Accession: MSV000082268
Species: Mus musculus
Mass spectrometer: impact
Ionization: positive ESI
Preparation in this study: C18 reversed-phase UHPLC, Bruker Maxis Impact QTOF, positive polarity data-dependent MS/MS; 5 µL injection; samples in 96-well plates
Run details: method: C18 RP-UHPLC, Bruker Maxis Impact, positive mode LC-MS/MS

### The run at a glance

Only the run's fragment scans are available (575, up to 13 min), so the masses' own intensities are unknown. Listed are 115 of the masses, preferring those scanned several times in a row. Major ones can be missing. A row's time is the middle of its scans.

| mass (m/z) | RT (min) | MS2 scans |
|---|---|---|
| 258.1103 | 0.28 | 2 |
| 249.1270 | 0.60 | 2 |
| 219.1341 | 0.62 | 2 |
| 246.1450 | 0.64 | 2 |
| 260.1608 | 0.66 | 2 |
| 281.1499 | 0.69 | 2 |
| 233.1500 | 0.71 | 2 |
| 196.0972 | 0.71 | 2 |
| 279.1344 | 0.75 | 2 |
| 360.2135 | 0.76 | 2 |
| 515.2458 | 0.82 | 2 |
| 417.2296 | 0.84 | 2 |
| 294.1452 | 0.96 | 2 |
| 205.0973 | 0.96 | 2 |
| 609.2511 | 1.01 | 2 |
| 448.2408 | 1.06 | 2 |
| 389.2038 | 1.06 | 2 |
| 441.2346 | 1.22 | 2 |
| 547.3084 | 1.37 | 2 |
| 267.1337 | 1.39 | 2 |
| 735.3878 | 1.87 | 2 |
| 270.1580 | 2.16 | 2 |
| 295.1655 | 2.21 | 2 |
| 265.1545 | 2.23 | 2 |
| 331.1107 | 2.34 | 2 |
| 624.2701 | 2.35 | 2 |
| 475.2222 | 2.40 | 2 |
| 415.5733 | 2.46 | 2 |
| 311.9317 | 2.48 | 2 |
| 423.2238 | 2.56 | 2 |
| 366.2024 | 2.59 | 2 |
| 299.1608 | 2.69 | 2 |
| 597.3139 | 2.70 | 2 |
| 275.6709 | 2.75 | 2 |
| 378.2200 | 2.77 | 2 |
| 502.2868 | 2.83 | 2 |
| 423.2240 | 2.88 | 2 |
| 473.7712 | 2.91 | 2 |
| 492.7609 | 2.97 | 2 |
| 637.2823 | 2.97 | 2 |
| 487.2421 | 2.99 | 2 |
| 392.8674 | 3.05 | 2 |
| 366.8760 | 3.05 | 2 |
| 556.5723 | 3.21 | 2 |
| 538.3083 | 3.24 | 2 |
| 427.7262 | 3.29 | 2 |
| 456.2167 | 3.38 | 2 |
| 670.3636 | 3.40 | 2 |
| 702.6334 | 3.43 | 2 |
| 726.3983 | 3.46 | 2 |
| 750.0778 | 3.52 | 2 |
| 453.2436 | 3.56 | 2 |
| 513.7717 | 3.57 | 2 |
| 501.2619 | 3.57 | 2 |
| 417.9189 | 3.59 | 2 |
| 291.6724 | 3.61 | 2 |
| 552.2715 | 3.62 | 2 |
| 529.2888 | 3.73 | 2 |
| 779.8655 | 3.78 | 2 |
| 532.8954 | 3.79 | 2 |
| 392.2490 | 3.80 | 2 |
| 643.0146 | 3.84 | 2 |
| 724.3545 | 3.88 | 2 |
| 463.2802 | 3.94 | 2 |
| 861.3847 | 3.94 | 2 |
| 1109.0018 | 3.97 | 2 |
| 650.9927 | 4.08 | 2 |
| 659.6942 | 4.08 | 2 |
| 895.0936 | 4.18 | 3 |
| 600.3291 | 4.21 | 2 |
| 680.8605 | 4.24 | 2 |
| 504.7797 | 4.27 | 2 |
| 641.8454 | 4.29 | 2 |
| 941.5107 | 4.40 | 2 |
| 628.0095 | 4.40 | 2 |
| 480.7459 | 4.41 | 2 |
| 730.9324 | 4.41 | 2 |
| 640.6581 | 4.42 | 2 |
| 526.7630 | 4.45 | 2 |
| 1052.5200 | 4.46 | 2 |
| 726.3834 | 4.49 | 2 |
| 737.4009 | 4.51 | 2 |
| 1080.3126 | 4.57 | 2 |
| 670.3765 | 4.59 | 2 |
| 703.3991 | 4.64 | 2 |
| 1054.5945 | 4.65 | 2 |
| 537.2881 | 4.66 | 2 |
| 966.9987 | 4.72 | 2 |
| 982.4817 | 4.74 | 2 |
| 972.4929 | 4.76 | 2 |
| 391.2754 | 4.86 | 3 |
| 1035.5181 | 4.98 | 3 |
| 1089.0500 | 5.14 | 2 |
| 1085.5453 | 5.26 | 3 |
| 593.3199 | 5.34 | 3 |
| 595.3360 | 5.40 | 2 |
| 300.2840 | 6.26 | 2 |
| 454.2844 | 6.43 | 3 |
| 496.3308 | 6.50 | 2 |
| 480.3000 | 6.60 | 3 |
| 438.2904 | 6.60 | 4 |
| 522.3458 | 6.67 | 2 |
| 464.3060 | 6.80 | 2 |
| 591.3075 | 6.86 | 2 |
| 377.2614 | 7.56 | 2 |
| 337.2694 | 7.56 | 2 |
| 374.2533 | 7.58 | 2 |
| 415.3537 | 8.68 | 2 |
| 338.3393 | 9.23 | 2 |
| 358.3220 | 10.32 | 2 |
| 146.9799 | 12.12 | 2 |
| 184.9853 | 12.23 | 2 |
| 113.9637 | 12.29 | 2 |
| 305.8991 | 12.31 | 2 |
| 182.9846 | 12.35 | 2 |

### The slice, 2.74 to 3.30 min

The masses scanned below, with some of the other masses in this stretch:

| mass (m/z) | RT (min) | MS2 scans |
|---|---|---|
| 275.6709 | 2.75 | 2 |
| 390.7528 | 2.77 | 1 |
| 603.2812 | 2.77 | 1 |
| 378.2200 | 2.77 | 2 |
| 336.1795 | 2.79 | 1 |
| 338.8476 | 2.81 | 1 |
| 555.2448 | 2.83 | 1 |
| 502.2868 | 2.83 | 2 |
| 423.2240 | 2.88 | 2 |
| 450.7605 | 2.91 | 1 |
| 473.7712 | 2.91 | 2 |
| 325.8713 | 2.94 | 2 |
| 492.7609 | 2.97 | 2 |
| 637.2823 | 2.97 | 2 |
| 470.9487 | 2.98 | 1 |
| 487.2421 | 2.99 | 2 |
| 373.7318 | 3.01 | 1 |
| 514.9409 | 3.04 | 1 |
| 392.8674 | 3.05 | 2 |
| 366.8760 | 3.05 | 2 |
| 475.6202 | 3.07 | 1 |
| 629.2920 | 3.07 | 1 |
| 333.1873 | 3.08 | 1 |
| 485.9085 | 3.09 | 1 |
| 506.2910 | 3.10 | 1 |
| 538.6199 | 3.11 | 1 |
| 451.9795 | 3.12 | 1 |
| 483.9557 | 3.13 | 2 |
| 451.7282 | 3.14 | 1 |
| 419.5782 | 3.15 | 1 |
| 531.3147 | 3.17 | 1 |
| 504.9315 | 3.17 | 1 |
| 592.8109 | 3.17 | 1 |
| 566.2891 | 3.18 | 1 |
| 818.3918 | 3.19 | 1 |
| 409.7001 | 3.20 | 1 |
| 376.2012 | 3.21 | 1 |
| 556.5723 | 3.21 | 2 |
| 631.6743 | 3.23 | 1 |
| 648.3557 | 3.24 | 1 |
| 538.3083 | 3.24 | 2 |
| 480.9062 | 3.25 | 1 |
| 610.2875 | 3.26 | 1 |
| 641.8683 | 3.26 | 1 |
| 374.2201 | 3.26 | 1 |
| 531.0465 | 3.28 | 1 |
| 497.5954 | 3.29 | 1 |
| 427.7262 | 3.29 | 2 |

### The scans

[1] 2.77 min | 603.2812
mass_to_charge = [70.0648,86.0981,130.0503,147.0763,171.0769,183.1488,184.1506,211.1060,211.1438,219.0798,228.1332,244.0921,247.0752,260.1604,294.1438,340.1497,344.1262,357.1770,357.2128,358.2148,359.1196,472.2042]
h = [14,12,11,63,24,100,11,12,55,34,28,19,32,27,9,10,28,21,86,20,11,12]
Likely formula C25H42N6O9S ([M+H]+, ion C25H43N6O9S+).
Candidates for C25H42N6O9S [M+H]+, with the chance of each:
CSCCC(NC(=O)C(N)CC(=O)O)C(=O)N1CCCC1C(=O)NC(CC(C)C)C(=O)NC(CCC(N)=O)C(=O)O (in silico) (0.07)
CCC(C)C(NC(=O)C1CCCN1C(=O)C(CCSC)NC(=O)C(N)CC(=O)O)C(=O)NC(CCC(N)=O)C(=O)O (in silico) (0.04)
none of these (0.89)
Peaks:
m/z 70.0648 C4H8N+
m/z 130.0503 C5H8NO3+
m/z 147.0763 C5H11N2O3+
m/z 171.0769 C7H11N2O3+
m/z 183.1488 C10H19N2O+
m/z 211.1438 C11H19N2O2+
m/z 228.1332 C8H16N6O2+•
m/z 244.0921 C9H14N3O5+
m/z 260.1604 C11H22N3O4+
m/z 340.1497 C15H22N3O6+
m/z 357.1770 C15H25N4O6+
m/z 359.1196 C13H19N4O8+
m/z 472.2042 C19H30N5O9+ (C6H13NS lost)

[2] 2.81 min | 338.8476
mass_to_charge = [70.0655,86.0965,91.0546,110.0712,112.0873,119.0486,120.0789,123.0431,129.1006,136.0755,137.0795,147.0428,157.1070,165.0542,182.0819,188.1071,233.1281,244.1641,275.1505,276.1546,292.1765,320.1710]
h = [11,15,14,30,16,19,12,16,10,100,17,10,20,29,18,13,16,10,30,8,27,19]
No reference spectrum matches. Formula: undetermined. By mass alone: 110.0712 C5H8N3+, 91.0546 C7H7+, 86.0965 C5H12N+, 70.0655 C4H8N+.

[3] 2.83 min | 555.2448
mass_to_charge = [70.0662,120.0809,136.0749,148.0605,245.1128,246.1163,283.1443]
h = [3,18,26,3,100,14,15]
The ion is C28H35N4O8+. Likely class: Polypeptides.
Peaks:
m/z 120.0809 C8H10N+
m/z 136.0749 C8H10NO+
m/z 245.1128 C10H17N2O5+
m/z 283.1443 C17H19N2O2+

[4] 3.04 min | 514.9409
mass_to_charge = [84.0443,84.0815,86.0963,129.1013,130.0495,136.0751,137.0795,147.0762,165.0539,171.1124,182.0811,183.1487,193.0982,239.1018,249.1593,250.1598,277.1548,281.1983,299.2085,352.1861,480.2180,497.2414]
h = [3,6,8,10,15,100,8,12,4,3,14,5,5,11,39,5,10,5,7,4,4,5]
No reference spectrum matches. Formula: undetermined. By mass alone: 147.0762 C5H11N2O3+, 130.0495 C5H8NO3+, 86.0963 C5H12N+, 84.0815 C5H10N+.

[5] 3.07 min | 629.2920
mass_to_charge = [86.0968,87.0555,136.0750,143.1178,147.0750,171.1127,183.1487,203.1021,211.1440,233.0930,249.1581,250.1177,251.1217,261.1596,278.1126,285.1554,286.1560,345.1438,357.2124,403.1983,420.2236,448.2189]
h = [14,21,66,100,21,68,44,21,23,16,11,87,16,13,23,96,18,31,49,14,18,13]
Likely formula C30H40N6O9 ([M+H]+, ion C30H41N6O9+).
Candidates for C30H40N6O9 [M+H]+, with the chance of each:
CC(C)CC(NC(=O)CN)C(=O)NC(CC(N)=O)C(=O)NC(Cc1ccc(O)cc1)C(=O)NC(Cc1ccc(O)cc1)C(=O)O (in silico) (0.12)
none of these (0.88)
Peaks:
m/z 86.0968 C5H12N+
m/z 87.0555 C3H7N2O+
m/z 136.0750 C8H10NO+
m/z 143.1178 C7H15N2O+
m/z 171.1127 C8H15N2O2+
m/z 183.1487 C10H19N2O+
m/z 203.1021 C8H15N2O4+
m/z 211.1440 C11H19N2O2+
m/z 233.0930 C12H13N2O3+
m/z 261.1596 C15H21N2O2+
m/z 345.1438 C18H21N2O5+
m/z 448.2189 C21H30N5O6+ (C9H11NO3 lost)

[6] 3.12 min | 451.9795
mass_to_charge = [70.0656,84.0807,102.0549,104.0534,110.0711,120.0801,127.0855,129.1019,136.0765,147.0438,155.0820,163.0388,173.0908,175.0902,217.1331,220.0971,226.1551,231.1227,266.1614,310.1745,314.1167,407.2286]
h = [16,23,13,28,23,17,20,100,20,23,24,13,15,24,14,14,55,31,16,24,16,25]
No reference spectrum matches. Formula: undetermined. By mass alone: 136.0765 C8H10NO+, 120.0801 C8H10N+, 110.0711 C5H8N3+, 102.0549 C4H8NO2+, 84.0807 C5H10N+, 70.0656 C4H8N+.

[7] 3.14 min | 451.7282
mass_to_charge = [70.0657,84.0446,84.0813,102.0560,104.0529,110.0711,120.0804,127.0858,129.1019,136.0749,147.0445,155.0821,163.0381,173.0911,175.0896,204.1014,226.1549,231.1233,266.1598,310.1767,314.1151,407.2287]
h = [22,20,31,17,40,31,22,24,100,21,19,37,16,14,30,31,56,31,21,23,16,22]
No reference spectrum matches. Formula: undetermined. By mass alone: 120.0804 C8H10N+, 110.0711 C5H8N3+, 84.0813 C5H10N+, 84.0446 C4H6NO+, 70.0657 C4H8N+.

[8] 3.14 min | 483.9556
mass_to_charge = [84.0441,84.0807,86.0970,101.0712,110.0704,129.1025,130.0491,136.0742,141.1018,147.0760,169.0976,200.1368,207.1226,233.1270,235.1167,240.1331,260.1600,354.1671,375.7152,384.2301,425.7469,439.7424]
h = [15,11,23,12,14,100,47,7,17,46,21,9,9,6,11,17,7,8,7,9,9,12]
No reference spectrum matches. Formula: undetermined. By mass alone: 147.0760 C5H11N2O3+, 129.1025 C6H13N2O+, 101.0712 C4H9N2O+, 86.0970 C5H12N+, 84.0807 C5H10N+, 84.0441 C4H6NO+.

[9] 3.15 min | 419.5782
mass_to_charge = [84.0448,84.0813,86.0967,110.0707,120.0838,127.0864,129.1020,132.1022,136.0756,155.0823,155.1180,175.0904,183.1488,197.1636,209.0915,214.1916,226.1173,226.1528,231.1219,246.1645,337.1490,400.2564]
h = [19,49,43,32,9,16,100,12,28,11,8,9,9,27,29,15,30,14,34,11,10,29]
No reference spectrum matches. Formula: undetermined. By mass alone: 155.1180 C8H15N2O+, 132.1022 C6H14NO2+, 110.0707 C5H8N3+, 86.0967 C5H12N+, 84.0813 C5H10N+, 84.0448 C4H6NO+.

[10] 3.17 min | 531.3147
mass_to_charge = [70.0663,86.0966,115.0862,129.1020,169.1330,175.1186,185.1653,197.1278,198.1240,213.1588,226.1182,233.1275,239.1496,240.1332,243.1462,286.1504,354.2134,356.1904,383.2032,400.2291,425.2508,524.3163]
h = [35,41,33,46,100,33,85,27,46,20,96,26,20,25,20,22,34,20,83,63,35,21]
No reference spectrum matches. Formula: undetermined. By mass alone: 115.0862 C5H11N2O+, 86.0966 C5H12N+.

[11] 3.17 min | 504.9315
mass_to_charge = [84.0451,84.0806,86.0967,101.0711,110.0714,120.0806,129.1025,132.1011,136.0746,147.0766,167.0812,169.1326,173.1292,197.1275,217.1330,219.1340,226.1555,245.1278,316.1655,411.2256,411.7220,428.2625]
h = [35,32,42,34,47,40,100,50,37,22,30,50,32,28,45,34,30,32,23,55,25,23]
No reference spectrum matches. Formula: undetermined. By mass alone: 147.0766 C5H11N2O3+, 129.1025 C6H13N2O+, 120.0806 C8H10N+, 110.0714 C5H8N3+, 101.0711 C4H9N2O+, 86.0967 C5H12N+, 84.0806 C5H10N+, 84.0451 C4H6NO+.

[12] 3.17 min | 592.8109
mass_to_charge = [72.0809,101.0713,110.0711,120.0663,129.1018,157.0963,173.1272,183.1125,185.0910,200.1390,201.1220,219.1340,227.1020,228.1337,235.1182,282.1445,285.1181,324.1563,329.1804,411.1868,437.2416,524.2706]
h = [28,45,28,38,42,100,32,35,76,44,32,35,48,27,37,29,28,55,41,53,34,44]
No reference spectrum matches. Formula: undetermined. By mass alone: 120.0663 C4H10NO3+, 110.0711 C5H8N3+, 101.0713 C4H9N2O+, 72.0809 C4H10N+.

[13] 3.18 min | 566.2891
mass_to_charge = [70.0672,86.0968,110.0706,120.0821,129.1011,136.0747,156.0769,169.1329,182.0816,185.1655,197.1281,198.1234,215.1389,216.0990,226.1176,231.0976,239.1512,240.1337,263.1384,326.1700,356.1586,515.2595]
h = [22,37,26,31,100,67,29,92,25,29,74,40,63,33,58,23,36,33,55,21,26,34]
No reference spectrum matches. Formula: undetermined. By mass alone: 156.0769 C6H10N3O2+, 110.0706 C5H8N3+, 86.0968 C5H12N+.

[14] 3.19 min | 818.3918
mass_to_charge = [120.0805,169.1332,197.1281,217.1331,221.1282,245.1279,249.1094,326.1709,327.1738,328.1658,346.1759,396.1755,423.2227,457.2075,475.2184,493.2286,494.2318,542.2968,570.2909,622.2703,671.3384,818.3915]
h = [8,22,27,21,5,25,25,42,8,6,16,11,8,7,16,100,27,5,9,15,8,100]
Likely formula C38H55N7O13 ([M+H]+, ion C38H56N7O13+).
Candidates for C38H55N7O13 [M+H]+, with the chance of each:
CC(C)C(NC(=O)C1CCCN1)C(=O)NC(CCC(=O)O)C(=O)N1CCCC1C(=O)NC(Cc1ccccc1)C(=O)NC(C(=O)NC(CCC(=O)O)C(=O)O)C(C)O (in silico) (0.19)
none of these (0.81)
Peaks:
m/z 120.0805 C8H10N+
m/z 169.1332 C9H17N2O+
m/z 197.1281 C10H17N2O2+
m/z 217.1331 C13H17N2O+
m/z 221.1282 C12H17N2O2+
m/z 245.1279 C14H17N2O2+
m/z 326.1709 C15H24N3O5+
m/z 328.1658 C18H22N3O3+
m/z 818.3915 C38H56N7O13+ (precursor)

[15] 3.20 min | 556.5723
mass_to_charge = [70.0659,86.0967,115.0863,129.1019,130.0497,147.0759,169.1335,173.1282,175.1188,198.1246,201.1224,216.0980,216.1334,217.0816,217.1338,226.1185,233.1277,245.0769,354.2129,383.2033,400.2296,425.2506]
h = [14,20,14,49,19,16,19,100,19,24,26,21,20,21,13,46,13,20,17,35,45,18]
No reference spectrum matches. Formula: undetermined. By mass alone: 147.0759 C5H11N2O3+, 130.0497 C5H8NO3+, 115.0863 C5H11N2O+, 86.0967 C5H12N+, 70.0659 C4H8N+.

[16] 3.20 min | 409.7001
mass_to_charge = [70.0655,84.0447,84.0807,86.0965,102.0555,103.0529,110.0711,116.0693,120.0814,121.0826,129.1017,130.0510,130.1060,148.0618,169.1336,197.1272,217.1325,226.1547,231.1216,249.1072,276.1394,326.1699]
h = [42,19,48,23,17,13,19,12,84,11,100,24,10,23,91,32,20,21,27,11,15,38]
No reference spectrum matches. Formula: undetermined. By mass alone: 169.1336 C9H17N2O+, 148.0618 C6H6N5+, 120.0814 C8H10N+, 110.0711 C5H8N3+, 102.0555 C4H8NO2+, 86.0965 C5H12N+, 84.0807 C5H10N+, 84.0447 C4H6NO+, 70.0655 C4H8N+.

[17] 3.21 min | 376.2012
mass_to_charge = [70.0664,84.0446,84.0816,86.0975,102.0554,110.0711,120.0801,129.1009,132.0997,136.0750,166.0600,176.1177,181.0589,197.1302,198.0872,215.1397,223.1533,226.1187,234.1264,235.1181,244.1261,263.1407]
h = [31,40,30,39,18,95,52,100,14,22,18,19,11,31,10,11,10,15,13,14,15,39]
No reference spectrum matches. Formula: undetermined. By mass alone: 120.0801 C8H10N+, 110.0711 C5H8N3+, 102.0554 C4H8NO2+, 84.0816 C5H10N+, 84.0446 C4H6NO+.

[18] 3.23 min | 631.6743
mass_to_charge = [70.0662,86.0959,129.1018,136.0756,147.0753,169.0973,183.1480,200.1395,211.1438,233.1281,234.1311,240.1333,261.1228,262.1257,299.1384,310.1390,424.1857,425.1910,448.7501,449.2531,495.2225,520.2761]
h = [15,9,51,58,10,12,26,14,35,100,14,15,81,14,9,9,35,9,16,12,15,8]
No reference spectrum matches. Formula: undetermined. By mass alone: 169.0973 C8H13N2O2+, 86.0959 C5H12N+.

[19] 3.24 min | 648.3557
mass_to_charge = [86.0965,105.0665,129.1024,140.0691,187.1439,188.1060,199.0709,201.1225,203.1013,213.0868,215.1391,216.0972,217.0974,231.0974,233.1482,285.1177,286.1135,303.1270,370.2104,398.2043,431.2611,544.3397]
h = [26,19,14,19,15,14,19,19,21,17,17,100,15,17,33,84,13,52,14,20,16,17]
Likely formula C27H49N7O11 ([M+H]+, ion C27H50N7O11+).
Peaks:
m/z 86.0965 C5H12N+
m/z 105.0665 C3H9N2O2+
m/z 129.1024 C6H13N2O+
m/z 140.0691 C5H8N4O+•
m/z 187.1439 C9H19N2O2+
m/z 188.1060 C10H12N4+•
m/z 199.0709 C8H11N2O4+
m/z 213.0868 C9H13N2O4+
m/z 215.1391 C10H19N2O3+
m/z 216.0972 C8H14N3O4+
m/z 217.0974 C12H13N2O2+
m/z 231.0974 C9H15N2O5+
m/z 285.1177 C10H21O9+
m/z 303.1270 C6H19N6O8+

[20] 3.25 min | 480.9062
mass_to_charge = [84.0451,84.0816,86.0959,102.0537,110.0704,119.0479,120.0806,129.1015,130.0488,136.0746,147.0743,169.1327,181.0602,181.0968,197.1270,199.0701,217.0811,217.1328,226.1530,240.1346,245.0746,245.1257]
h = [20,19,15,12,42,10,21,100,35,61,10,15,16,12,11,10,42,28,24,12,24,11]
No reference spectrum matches. Formula: undetermined. By mass alone: 120.0806 C8H10N+, 86.0959 C5H12N+, 84.0816 C5H10N+, 84.0451 C4H6NO+.

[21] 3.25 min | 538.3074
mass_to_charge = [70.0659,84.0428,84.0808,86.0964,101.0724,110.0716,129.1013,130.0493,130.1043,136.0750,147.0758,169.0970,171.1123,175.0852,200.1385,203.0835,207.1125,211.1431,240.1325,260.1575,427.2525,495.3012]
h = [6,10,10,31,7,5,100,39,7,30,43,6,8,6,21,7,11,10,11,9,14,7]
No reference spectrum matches. Formula: undetermined. By mass alone: 147.0758 C5H11N2O3+, 130.0493 C5H8NO3+, 86.0964 C5H12N+, 84.0808 C5H10N+, 70.0659 C4H8N+.

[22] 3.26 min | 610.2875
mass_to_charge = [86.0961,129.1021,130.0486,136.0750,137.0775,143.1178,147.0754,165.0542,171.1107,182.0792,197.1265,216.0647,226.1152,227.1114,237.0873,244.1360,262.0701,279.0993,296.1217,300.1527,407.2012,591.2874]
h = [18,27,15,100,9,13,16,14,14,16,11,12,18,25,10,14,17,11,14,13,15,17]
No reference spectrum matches. Formula: undetermined. By mass alone: 86.0961 C5H12N+.

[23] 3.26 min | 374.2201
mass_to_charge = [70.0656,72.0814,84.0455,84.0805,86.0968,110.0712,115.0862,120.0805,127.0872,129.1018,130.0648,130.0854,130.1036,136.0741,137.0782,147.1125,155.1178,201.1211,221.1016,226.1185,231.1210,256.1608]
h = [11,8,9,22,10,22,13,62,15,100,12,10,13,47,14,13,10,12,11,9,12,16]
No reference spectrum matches. Formula: undetermined. By mass alone: 147.1125 C6H15N2O2+, 130.0648 C9H8N+, 127.0872 C6H11N2O+, 120.0805 C8H10N+, 115.0862 C5H11N2O+, 110.0712 C5H8N3+, 86.0968 C5H12N+, 84.0805 C5H10N+, 72.0814 C4H10N+, 70.0656 C4H8N+.

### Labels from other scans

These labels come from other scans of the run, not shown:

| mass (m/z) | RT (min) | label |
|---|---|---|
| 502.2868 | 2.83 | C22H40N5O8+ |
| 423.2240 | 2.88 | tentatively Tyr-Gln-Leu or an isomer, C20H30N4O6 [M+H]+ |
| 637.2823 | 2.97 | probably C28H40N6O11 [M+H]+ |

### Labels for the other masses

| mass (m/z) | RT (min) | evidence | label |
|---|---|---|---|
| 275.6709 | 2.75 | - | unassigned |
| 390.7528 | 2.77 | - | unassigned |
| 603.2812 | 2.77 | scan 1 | probably C25H42N6O9S [M+H]+ |
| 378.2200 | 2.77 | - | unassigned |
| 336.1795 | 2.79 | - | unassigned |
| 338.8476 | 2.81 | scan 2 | unassigned |
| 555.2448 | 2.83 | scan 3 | C28H35N4O8+ |
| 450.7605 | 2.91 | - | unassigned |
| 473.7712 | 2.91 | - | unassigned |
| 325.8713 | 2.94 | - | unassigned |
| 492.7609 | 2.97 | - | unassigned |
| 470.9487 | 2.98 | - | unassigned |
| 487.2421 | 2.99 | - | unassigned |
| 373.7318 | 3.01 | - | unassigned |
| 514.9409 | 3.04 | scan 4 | unassigned |
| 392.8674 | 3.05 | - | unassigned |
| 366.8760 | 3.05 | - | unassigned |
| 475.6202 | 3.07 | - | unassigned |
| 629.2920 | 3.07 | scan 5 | probably C30H40N6O9 [M+H]+ |
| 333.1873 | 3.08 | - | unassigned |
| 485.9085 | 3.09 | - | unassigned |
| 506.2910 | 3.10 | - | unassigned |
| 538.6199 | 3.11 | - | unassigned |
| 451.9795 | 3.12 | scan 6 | unassigned |
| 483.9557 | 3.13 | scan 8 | unassigned |
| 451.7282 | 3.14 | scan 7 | unassigned |
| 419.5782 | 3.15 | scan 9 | unassigned |
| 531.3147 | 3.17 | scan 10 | unassigned |
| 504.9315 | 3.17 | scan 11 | unassigned |
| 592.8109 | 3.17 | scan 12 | unassigned |
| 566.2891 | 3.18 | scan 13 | unassigned |
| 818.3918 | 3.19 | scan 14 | probably C38H55N7O13 [M+H]+ |
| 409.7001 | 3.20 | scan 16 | unassigned |
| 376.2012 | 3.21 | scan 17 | unassigned |
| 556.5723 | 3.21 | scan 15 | unassigned |
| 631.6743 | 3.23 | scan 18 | unassigned |
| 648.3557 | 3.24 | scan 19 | probably C27H49N7O11 [M+H]+ |
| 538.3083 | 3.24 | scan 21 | unassigned |
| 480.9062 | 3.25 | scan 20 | unassigned |
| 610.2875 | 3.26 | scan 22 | unassigned |
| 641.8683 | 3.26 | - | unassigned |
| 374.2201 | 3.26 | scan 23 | unassigned |
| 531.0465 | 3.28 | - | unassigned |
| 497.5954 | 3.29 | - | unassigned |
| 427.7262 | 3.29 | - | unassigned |